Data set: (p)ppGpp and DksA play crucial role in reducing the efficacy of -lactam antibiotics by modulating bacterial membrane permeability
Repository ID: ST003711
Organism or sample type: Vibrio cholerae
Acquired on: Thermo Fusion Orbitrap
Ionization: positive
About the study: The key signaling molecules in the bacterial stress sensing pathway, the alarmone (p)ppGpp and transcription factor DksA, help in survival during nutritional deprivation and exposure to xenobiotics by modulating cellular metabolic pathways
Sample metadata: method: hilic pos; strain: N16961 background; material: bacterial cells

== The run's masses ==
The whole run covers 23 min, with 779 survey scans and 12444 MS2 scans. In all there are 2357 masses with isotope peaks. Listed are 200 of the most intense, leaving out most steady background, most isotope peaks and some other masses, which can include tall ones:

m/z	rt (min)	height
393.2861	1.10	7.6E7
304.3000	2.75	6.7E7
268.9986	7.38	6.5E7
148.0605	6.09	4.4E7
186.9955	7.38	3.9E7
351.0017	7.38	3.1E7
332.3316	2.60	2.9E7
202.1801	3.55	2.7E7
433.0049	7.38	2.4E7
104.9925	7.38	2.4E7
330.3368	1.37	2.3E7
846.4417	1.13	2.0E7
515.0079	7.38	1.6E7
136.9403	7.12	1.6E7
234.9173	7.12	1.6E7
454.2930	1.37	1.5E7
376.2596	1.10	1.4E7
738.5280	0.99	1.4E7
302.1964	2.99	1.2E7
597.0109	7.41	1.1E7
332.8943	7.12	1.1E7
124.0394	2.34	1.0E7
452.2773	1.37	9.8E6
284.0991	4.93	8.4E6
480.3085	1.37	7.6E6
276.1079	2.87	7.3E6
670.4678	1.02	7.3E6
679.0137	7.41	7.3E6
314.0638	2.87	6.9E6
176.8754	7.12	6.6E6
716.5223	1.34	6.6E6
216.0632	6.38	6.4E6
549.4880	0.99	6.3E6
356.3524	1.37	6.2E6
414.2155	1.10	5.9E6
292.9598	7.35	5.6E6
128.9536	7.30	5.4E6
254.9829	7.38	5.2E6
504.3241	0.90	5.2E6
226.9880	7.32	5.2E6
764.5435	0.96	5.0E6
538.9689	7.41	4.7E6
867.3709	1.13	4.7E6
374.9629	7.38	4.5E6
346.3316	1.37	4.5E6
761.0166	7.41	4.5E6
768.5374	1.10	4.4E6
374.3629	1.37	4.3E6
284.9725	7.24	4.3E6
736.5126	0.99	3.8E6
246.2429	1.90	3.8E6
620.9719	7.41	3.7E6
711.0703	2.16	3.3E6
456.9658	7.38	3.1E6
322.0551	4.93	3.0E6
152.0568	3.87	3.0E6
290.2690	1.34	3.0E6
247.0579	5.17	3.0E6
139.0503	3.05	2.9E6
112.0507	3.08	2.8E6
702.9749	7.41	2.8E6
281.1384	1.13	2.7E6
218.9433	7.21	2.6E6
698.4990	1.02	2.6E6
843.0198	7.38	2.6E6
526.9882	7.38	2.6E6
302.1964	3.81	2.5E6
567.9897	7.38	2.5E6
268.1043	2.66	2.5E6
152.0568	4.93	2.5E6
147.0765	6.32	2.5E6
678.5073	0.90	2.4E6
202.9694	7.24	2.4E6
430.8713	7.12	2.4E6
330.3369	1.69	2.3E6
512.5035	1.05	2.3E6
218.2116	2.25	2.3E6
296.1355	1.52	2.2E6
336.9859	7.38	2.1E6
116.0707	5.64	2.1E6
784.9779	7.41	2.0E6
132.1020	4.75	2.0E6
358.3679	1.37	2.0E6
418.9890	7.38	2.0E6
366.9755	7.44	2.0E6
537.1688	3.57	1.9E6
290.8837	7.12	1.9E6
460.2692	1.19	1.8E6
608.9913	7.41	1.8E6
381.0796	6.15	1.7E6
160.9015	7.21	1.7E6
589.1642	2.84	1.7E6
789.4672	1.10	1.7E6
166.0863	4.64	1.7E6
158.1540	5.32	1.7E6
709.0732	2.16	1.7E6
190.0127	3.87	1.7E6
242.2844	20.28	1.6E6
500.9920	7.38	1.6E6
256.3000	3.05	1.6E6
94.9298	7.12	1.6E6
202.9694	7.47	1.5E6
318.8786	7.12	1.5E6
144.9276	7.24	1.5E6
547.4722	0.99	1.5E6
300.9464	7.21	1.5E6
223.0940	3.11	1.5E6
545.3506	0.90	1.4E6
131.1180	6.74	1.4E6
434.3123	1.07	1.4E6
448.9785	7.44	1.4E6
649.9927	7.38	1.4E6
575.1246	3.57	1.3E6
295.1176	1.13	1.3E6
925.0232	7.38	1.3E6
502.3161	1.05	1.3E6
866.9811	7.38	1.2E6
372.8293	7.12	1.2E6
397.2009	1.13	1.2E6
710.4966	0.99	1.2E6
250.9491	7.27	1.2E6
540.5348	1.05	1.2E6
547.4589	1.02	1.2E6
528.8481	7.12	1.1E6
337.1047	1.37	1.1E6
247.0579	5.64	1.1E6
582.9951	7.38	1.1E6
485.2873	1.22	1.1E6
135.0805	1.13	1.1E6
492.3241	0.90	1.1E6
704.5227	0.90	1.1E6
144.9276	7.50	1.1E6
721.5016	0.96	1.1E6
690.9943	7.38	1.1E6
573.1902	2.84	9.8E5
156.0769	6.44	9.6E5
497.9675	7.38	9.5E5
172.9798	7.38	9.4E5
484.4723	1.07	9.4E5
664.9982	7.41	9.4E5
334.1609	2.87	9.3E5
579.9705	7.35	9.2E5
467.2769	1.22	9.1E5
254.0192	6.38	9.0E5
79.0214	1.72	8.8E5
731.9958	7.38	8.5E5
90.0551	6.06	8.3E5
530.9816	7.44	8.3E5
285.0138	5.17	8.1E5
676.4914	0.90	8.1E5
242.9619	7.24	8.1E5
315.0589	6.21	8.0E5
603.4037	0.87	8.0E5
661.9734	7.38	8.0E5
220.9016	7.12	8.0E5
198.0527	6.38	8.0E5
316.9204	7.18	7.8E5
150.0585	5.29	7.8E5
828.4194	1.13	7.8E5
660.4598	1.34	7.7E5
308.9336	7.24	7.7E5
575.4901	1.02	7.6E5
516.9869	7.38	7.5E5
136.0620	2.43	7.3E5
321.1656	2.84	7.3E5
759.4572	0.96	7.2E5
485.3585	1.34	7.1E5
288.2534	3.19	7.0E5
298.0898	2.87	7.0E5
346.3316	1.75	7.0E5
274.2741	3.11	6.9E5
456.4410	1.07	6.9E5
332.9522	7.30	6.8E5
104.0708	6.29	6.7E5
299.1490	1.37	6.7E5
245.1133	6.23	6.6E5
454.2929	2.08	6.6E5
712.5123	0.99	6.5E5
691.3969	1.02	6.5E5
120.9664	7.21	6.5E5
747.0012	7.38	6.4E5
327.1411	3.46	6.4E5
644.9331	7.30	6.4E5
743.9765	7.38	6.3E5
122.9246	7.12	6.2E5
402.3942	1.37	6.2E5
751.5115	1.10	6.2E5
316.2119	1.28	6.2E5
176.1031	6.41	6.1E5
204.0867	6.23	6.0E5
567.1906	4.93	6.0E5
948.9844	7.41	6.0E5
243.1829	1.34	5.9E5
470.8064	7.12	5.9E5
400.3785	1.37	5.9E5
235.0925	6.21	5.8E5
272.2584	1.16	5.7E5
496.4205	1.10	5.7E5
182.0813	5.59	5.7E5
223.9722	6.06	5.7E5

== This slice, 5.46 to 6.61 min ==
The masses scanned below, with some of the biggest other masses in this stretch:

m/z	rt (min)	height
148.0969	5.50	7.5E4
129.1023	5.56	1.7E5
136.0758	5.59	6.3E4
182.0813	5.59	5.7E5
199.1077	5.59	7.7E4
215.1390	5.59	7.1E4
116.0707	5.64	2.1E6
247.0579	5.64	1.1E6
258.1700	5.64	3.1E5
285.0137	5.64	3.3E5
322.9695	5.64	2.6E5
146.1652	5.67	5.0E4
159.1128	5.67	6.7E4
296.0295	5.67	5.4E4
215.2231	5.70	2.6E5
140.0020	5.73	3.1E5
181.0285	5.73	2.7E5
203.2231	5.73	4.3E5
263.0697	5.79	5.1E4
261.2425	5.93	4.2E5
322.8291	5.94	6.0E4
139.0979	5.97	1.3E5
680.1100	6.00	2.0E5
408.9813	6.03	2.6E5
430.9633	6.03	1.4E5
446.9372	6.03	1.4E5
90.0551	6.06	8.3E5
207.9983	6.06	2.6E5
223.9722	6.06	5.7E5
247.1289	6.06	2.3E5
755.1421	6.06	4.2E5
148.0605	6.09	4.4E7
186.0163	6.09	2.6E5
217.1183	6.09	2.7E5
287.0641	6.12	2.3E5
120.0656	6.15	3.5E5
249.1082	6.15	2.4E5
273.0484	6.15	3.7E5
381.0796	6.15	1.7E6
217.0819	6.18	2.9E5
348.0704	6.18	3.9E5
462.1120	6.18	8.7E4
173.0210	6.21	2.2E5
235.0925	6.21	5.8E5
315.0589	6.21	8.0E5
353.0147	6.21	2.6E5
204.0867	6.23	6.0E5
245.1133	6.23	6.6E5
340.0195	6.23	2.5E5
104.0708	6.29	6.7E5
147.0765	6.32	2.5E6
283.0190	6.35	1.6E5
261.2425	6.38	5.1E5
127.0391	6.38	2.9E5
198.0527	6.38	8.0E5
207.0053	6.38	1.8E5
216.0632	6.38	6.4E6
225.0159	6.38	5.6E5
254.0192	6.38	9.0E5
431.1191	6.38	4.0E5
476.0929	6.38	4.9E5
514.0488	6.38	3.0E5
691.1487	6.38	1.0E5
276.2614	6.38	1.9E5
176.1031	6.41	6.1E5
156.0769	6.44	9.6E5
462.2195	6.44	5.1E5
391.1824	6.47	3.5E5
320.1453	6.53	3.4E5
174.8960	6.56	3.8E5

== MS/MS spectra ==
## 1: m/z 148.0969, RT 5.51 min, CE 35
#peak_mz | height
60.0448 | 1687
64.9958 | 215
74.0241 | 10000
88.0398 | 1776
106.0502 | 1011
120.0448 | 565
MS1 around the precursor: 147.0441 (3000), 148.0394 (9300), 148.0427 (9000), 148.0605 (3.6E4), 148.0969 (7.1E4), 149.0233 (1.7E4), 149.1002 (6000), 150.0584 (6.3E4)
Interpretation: The ion is C6H14NO3+. Class: Carboxylic acids and derivatives.
Peak formulas, by exact mass: 60.0448 = C2H6NO+ (loss of C4H8O2); 74.0241 = C2H4NO2+ (loss of C4H10O); 88.0398 = C3H6NO2+ (loss of C3H8O); 106.0502 = C3H8NO3+ (loss of C3H6)

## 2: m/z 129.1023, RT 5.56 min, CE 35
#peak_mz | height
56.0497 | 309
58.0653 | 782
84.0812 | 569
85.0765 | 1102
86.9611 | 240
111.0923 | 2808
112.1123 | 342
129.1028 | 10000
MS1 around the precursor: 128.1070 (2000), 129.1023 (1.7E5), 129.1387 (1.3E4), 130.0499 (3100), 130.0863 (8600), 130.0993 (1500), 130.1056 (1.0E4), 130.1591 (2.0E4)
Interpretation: C6H13N2O+; most likely C6H12N2O as [M+H]+. No structure assigned.
Structure candidates for C6H12N2O [M+H]+, most likely first: 1-(1,4,5,6-tetrahydropyrimidin-2-yl)ethanol, CC(O)C1=NCCCN1 11%; none of these 89%
Peak formulas, by exact mass: 56.0497 = C3H6N+ (loss of C3H7NO); 58.0653 = C3H8N+ (loss of C3H5NO); 84.0812 = C5H10N+ (loss of CH3NO); 85.0765 = C4H9N2+ (loss of C2H4O); 111.0923 = C6H11N2+ (loss of H2O); 129.1028 = C6H13N2O+ (precursor)

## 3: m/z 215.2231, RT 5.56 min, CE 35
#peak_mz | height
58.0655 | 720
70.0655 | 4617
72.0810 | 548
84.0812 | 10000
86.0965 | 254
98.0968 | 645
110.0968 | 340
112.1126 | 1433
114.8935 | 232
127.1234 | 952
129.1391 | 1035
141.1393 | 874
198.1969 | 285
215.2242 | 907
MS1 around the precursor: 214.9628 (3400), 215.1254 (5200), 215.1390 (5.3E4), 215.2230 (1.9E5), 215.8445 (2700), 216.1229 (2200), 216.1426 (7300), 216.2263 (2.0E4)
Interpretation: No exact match. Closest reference: N1-acetylspermine, CC(=O)NCCCNCCCCNCCCN ([M+H]+ 245.2336), shifted by -30.0106 (-CH2O). That gives C11H26N4 ([M+H]+). Treat the relationship as a lead only.
Peak formulas, by exact mass: 58.0655 = C3H8N+; 70.0655 = C4H8N+; 72.0810 = C4H10N+; 84.0812 = C5H10N+; 98.0968 = C6H12N+; 112.1126 = C7H14N+; 129.1391 = C7H17N2+ (loss of C4H10N2); 141.1393 = C8H17N2+ (loss of C3H10N2); 215.2242 = C11H27N4+ (precursor)

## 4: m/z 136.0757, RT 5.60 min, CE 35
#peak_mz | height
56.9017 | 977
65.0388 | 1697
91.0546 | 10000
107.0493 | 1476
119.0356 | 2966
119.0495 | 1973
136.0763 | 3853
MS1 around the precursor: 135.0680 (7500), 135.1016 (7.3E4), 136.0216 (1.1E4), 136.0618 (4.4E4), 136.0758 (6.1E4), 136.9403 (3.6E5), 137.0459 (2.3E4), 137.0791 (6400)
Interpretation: The ion is C8H10NO+. Possibly formed in the source.
Peak formulas, by exact mass: 65.0388 = C5H5+ (loss of C3H5NO); 91.0546 = C7H7+ (loss of CH3NO); 107.0493 = C7H7O+ (loss of CH3N); 119.0495 = C8H7O+ (loss of NH3); 136.0763 = C8H10NO+ (precursor)

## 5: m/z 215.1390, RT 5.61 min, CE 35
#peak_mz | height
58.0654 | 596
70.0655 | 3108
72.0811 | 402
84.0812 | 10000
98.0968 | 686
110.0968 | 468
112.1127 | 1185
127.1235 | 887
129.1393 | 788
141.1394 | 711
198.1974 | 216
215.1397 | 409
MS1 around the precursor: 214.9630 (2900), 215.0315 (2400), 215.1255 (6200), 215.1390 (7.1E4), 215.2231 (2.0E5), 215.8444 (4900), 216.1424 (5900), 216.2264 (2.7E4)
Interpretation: C10H19N2O3+; most likely C10H18N2O3 as [M+H]+. No structure assigned.
Peak formulas, by exact mass: 58.0654 = C3H8N+; 70.0655 = C4H8N+; 72.0811 = C4H10N+; 84.0812 = C5H10N+; 98.0968 = C6H12N+; 110.0968 = C7H12N+; 112.1127 = C7H14N+; 127.1235 = C7H15N2+ (loss of C3H4O3); 129.1393 = C7H17N2+ (loss of C3H2O3); 141.1394 = C8H17N2+ (loss of C2H2O3); 215.1397 = C10H19N2O3+ (precursor)

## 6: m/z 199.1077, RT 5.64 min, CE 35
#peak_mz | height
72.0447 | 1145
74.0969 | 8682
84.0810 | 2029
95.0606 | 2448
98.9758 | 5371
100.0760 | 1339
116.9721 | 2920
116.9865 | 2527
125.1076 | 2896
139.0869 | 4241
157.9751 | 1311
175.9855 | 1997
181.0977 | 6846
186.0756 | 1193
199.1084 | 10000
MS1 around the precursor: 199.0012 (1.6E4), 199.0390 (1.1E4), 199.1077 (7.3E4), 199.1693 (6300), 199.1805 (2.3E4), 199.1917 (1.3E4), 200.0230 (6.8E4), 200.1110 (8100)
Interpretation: The ion is C9H15N2O3+.
Peak formulas, by exact mass: 72.0447 = C3H6NO+; 74.0969 = C4H12N+; 84.0810 = C5H10N+; 95.0606 = C5H7N2+; 100.0760 = C5H10NO+ (loss of C4H5NO2); 125.1076 = C7H13N2+ (loss of C2H2O3); 139.0869 = C7H11N2O+ (loss of C2H4O2); 181.0977 = C9H13N2O2+ (loss of H2O); 199.1084 = C9H15N2O3+ (precursor)

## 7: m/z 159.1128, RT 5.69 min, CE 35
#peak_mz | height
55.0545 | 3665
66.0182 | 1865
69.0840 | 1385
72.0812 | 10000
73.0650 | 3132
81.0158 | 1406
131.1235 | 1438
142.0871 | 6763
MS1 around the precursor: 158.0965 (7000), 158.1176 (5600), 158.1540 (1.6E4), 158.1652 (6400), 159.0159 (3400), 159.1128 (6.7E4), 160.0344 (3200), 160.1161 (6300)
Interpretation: C7H15N2O2+; most likely C7H14N2O2 as [M+H]+. No structure assigned.
Peak formulas, by exact mass: 55.0545 = C4H7+; 72.0812 = C4H10N+ (loss of C3H5NO2); 73.0650 = C4H9O+ (loss of C3H6N2O); 142.0871 = C7H12NO2+ (loss of NH3)

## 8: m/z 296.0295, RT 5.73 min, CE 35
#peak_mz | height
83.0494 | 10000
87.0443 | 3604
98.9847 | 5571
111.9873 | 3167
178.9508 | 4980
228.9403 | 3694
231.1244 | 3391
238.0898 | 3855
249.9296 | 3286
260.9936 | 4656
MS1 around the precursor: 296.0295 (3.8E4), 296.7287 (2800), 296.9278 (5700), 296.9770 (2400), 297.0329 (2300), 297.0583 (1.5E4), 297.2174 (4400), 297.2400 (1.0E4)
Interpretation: Tentative composition C5H16NO9P2+.
Structure candidates for C5H12O9P2 [M+NH4]+, most likely first: 3-Methyl-1,2,3,4-tetrahydroxybutane-1,3-cyclic bisphosphate, CC1(CO)OP(=O)(O)OP(=O)(O)OCC1O 17%; none of these 83%
Peak formulas, by exact mass: 83.0494 = C5H7O+; 87.0443 = C4H7O2+; 98.9847 = H4O4P+; 178.9508 = H5O7P2+; 260.9936 = C5H11O8P2+ (loss of H2O + NH3)

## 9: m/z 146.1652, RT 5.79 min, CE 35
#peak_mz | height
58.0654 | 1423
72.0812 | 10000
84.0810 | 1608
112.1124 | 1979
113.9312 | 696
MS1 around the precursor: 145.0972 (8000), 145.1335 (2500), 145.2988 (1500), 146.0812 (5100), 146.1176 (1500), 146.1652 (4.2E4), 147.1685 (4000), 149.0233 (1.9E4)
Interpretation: [M+H]+ of C7H19N3, probably spermidine, NCCCCNCCCN. Class: Organonitrogen compounds.
Structure candidates for C7H19N3 [M+H]+, most likely first: spermidine, NCCCCNCCCN 90%; none of these 10%
Peak formulas, by exact mass: 58.0654 = C3H8N+ (loss of C4H12N2); 72.0812 = C4H10N+ (piece *CCCCN)

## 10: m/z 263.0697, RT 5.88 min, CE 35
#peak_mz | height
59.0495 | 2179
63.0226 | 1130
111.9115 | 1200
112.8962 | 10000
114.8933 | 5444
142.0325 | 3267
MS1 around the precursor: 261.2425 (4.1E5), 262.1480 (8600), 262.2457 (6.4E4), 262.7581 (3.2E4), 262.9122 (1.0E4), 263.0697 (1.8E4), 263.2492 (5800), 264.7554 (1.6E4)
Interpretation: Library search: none. No formula scored well. The spectrum may be mixed.

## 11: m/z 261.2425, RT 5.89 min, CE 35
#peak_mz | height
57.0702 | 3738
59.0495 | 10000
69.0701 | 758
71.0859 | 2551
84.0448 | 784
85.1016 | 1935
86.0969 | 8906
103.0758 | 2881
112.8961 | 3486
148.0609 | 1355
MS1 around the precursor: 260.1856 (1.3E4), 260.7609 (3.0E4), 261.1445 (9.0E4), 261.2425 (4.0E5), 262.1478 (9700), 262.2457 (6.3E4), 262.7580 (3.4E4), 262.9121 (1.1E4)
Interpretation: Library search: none. No formula scored well.

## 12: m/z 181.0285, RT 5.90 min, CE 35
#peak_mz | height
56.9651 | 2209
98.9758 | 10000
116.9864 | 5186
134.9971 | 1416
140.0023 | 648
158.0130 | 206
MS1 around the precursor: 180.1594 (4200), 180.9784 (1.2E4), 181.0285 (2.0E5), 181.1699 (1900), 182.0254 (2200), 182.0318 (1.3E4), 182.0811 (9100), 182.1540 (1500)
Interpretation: Likely inorganic or metal-containing ion.

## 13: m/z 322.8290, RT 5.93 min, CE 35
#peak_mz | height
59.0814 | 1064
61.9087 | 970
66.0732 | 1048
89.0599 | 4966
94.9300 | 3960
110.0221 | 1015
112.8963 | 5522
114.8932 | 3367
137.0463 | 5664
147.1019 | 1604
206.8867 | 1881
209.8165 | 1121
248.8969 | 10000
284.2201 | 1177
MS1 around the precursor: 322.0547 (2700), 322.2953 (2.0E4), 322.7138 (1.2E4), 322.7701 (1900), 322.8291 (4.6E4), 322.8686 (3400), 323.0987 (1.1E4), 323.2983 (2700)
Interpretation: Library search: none. No formula scored well. The spectrum may be mixed.

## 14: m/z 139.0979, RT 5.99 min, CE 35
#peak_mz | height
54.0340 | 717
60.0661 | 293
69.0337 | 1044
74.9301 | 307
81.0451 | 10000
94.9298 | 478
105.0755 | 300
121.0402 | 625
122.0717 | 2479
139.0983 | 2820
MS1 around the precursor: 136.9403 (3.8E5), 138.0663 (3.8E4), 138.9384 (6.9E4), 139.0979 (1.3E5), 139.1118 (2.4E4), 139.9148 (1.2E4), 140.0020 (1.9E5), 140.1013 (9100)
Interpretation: The ion is C6H11N4+. Class: Diazines.
Peak formulas, by exact mass: 54.0340 = C3H4N+ (loss of C3H7N3); 81.0451 = C4H5N2+ (loss of C2H6N2); 122.0717 = C6H8N3+ (loss of NH3); 139.0983 = C6H11N4+ (precursor)

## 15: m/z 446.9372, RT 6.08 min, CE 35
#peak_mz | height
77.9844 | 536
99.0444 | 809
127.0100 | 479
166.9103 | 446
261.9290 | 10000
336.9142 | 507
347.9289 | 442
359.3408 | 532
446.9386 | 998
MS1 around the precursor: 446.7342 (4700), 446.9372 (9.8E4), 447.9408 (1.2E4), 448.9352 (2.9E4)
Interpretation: Likely inorganic or metal-containing ion.

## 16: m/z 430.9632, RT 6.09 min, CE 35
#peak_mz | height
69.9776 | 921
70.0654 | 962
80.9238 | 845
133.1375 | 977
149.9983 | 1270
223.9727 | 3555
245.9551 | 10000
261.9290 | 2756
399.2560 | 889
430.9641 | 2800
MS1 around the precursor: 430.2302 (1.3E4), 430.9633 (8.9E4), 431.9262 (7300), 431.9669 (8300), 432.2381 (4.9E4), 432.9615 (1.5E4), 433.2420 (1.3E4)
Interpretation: Likely inorganic or metal-containing ion.

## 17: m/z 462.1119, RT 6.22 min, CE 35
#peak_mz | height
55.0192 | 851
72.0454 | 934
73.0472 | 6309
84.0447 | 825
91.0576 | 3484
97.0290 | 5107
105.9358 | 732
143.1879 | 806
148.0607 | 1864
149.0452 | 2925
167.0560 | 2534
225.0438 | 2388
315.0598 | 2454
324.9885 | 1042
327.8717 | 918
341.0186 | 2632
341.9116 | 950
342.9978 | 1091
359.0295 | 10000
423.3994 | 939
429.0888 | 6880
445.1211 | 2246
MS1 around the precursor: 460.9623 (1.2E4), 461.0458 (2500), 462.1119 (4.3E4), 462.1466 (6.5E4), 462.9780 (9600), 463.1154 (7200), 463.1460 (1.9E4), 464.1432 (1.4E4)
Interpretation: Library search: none. No formula scored well. The spectrum may be mixed.

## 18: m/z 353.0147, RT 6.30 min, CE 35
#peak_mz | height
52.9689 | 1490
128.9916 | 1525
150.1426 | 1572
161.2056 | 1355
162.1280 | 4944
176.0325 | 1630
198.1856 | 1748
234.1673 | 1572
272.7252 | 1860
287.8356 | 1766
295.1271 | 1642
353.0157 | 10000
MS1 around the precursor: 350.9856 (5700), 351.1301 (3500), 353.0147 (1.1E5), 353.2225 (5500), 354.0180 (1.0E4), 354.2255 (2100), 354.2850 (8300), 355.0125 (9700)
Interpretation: The ion is C8H15KN2O9P+. This ion alone may not settle the call. Some main peaks are unassigned, so the spectrum may be mixed.

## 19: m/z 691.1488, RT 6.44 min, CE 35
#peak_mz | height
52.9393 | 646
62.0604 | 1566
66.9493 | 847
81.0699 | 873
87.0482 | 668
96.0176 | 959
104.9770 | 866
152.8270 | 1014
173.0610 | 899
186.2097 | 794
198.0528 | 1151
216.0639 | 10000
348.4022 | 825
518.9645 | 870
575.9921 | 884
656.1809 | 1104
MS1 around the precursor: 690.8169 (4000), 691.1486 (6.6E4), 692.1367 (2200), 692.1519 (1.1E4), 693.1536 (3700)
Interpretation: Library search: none. No formula scored well.

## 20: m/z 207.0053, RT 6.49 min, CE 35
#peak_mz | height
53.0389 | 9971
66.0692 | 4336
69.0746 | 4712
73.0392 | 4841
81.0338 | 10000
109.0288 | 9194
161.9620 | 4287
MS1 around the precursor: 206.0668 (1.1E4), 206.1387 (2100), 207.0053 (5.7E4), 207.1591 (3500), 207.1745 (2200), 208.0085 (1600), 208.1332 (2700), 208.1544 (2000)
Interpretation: Tentative composition C6H8O6P+.
Structure candidates for C6H7O6P [M+H]+, most likely first: 4-(phosphooxymethyl)-2-furancarboxaldehyde, O=Cc1cc(COP(=O)(O)O)co1 42%; none of these 58%
Peak formulas, by exact mass: 53.0389 = C4H5+; 81.0338 = C5H5O+; 109.0288 = C6H5O2+ (loss of H3PO4)

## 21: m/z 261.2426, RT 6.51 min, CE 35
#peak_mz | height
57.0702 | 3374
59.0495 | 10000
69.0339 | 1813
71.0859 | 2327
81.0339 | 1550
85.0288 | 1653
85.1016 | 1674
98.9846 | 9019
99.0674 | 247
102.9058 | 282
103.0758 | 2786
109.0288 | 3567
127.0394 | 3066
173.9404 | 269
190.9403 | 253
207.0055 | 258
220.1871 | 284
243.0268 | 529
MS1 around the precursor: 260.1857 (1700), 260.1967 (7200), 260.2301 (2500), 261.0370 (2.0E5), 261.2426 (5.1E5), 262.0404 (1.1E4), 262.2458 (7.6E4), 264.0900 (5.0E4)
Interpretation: [M+H]+ of C15H32O3; a weak lead is 1-[2-(2-methoxyethoxy)ethoxy]decane, CCCCCCCCCCOCCOCCOC or something close to it. Class: Organooxygen compounds.
Peak formulas, by exact mass: 57.0702 = C4H9+; 59.0495 = C3H7O+; 69.0339 = C4H5O+; 71.0859 = C5H11+; 85.1016 = C6H13+; 103.0758 = C5H11O2+

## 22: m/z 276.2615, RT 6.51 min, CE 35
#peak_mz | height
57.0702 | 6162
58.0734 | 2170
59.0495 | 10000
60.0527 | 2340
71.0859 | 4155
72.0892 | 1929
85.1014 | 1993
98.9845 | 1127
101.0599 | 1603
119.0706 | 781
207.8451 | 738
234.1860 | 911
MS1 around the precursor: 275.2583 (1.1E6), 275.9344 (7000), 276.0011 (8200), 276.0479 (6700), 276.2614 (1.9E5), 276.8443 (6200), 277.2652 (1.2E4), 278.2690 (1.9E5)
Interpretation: C16H35O3+; most likely C16H34O3 as [M+H]+. No structure assigned. The selected precursor is its M+1 isotope peak.

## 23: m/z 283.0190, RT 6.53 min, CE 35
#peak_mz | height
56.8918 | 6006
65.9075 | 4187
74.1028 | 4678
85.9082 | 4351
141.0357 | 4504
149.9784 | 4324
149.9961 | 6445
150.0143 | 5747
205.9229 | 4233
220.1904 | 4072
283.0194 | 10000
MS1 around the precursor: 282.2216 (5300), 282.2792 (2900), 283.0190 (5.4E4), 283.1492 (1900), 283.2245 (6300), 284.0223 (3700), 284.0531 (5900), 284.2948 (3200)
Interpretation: The ion is C6H13NaO9P+. A better scan would help confirm this. Some main peaks are unassigned, so the spectrum may be mixed.

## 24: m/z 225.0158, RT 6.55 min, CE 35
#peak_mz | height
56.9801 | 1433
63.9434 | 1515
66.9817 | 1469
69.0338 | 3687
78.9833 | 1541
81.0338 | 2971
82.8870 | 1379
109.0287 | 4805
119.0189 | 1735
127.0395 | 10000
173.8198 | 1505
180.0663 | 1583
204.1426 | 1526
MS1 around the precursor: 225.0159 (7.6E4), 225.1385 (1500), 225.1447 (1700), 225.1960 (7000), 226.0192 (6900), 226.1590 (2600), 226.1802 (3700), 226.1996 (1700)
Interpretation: Tentative composition C6H10O7P+.
Structure candidates, most likely first: Glucose 6-phosphate, O=CC(O)C(O)C(O)C(O)COP(=O)(O)O as [M+H-2H2O]+ 27%; O=C1C=CC(C(O)COP(=O)(O)O)O1 as [M+H]+ 5%; (2-oxo-2-phosphonooxyethyl) 2-methylprop-2-enoate, C=C(C)C(=O)OCC(=O)OP(=O)(O)O as [M+H]+ 5%; none of these 63%
Peak formulas, by exact mass: 69.0338 = C4H5O+; 81.0338 = C5H5O+; 109.0287 = C6H5O2+; 127.0395 = C6H7O3+ (loss of H3PO4)

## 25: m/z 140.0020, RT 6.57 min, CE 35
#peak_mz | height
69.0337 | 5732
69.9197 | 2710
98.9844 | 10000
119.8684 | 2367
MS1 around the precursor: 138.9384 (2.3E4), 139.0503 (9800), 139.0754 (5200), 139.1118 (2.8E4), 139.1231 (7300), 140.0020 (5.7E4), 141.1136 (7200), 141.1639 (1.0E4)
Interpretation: Likely inorganic or metal-containing ion.

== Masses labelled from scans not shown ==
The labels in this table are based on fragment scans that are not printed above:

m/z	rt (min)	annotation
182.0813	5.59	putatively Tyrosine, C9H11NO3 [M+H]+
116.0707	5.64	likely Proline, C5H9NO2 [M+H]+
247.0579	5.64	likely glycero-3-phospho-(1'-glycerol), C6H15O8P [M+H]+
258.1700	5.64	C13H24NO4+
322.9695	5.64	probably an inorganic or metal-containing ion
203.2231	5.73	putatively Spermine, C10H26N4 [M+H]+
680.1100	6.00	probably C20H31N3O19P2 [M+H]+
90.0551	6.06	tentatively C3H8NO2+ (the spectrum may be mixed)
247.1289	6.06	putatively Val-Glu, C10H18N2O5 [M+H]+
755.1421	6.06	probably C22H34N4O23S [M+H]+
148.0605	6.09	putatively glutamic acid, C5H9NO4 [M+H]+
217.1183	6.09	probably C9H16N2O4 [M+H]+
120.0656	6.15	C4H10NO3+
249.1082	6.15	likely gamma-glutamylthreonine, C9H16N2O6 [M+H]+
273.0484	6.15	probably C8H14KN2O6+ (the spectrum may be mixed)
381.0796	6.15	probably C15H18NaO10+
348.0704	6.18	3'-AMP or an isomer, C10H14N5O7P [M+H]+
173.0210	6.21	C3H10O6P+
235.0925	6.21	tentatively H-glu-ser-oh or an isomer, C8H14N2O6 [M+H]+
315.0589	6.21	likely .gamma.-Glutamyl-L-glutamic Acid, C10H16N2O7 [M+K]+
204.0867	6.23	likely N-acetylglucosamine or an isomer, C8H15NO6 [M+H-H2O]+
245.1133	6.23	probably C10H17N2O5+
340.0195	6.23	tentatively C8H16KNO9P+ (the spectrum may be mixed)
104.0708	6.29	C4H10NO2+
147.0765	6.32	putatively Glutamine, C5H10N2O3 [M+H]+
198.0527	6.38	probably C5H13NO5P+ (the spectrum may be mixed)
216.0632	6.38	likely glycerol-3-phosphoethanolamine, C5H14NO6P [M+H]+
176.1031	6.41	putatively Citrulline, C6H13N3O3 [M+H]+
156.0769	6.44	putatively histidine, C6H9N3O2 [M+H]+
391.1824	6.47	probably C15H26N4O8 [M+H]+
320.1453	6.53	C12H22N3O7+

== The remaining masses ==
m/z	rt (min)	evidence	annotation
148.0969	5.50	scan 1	C6H14NO3+
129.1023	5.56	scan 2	probably C6H12N2O [M+H]+
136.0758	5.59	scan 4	C8H10NO+
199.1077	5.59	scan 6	C9H15N2O3+
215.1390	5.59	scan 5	probably C10H18N2O3 [M+H]+
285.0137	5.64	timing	probably [M+K]+ of the molecule that gives 247.0579 (likely glycero-3-phospho-(1'-glycerol))
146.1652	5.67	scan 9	likely spermidine, C7H19N3 [M+H]+
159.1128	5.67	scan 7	probably C7H14N2O2 [M+H]+
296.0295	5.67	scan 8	tentatively C5H16NO9P2+
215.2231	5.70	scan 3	probably C11H26N4 [M+H]+
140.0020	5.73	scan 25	probably an inorganic or metal-containing ion
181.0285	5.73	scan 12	probably an inorganic or metal-containing ion
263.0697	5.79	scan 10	not assigned
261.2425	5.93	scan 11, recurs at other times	not assigned (perhaps background, or a peak's tail)
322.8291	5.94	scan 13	not assigned
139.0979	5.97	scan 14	C6H11N4+
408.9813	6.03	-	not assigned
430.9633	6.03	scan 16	probably an inorganic or metal-containing ion
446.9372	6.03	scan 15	probably an inorganic or metal-containing ion
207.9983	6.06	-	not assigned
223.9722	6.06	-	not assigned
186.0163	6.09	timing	probably [M+K]+ of the molecule that gives 148.0605 (putatively glutamic acid)
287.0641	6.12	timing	probably [M+K]+ of the molecule that gives 249.1082 (likely gamma-glutamylthreonine)
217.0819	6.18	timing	probably [M+H-H2O]+ of the molecule that gives 235.0925 (tentatively H-glu-ser-oh or an isomer)
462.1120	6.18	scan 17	not assigned
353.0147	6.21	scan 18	probably C8H15KN2O9P+ (the spectrum may be mixed)
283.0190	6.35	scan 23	probably C6H13NaO9P+ (the spectrum may be mixed)
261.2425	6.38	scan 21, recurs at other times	tentatively 1-[2-(2-methoxyethoxy)ethoxy]decane or an isomer, C15H32O3 [M+H]+, usually a lab contaminant (perhaps background, or a peak's tail)
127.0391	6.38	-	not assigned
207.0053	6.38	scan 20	tentatively C6H8O6P+
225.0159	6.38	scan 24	tentatively C6H10O7P+
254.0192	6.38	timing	probably [M+K]+ of the molecule that gives 216.0632 (likely glycerol-3-phosphoethanolamine)
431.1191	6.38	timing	probably [2M+H]+ of the molecule that gives 216.0632 (likely glycerol-3-phosphoethanolamine)
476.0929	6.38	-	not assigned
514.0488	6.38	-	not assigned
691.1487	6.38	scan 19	not assigned
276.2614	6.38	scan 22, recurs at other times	perhaps an isotope peak of C16H35O3+ (perhaps background, or a peak's tail)
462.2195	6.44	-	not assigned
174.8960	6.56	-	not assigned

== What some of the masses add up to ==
- At 5.64 min, 2 masses probably come from one molecule, likely glycero-3-phospho-(1'-glycerol) (C6H15O8P): 247.0579 [M+H]+ and 285.0137 [M+K]+.
- At 6.09 min, 2 masses probably come from one molecule, putatively glutamic acid (C5H9NO4): 148.0605 [M+H]+ and 186.0163 [M+K]+.
- At 6.15 min, 2 masses probably come from one molecule, likely gamma-glutamylthreonine (C9H16N2O6): 249.1082 [M+H]+ and 287.0641 [M+K]+.
- At 6.21 min, 2 masses probably come from one molecule, tentatively H-glu-ser-oh or an isomer (C8H14N2O6): 235.0925 [M+H]+ and 217.0819 [M+H-H2O]+.
- At 6.38 min, 3 masses probably come from one molecule, likely glycerol-3-phosphoethanolamine (C5H14NO6P): 216.0632 [M+H]+, 254.0192 [M+K]+ and 431.1191 [2M+H]+.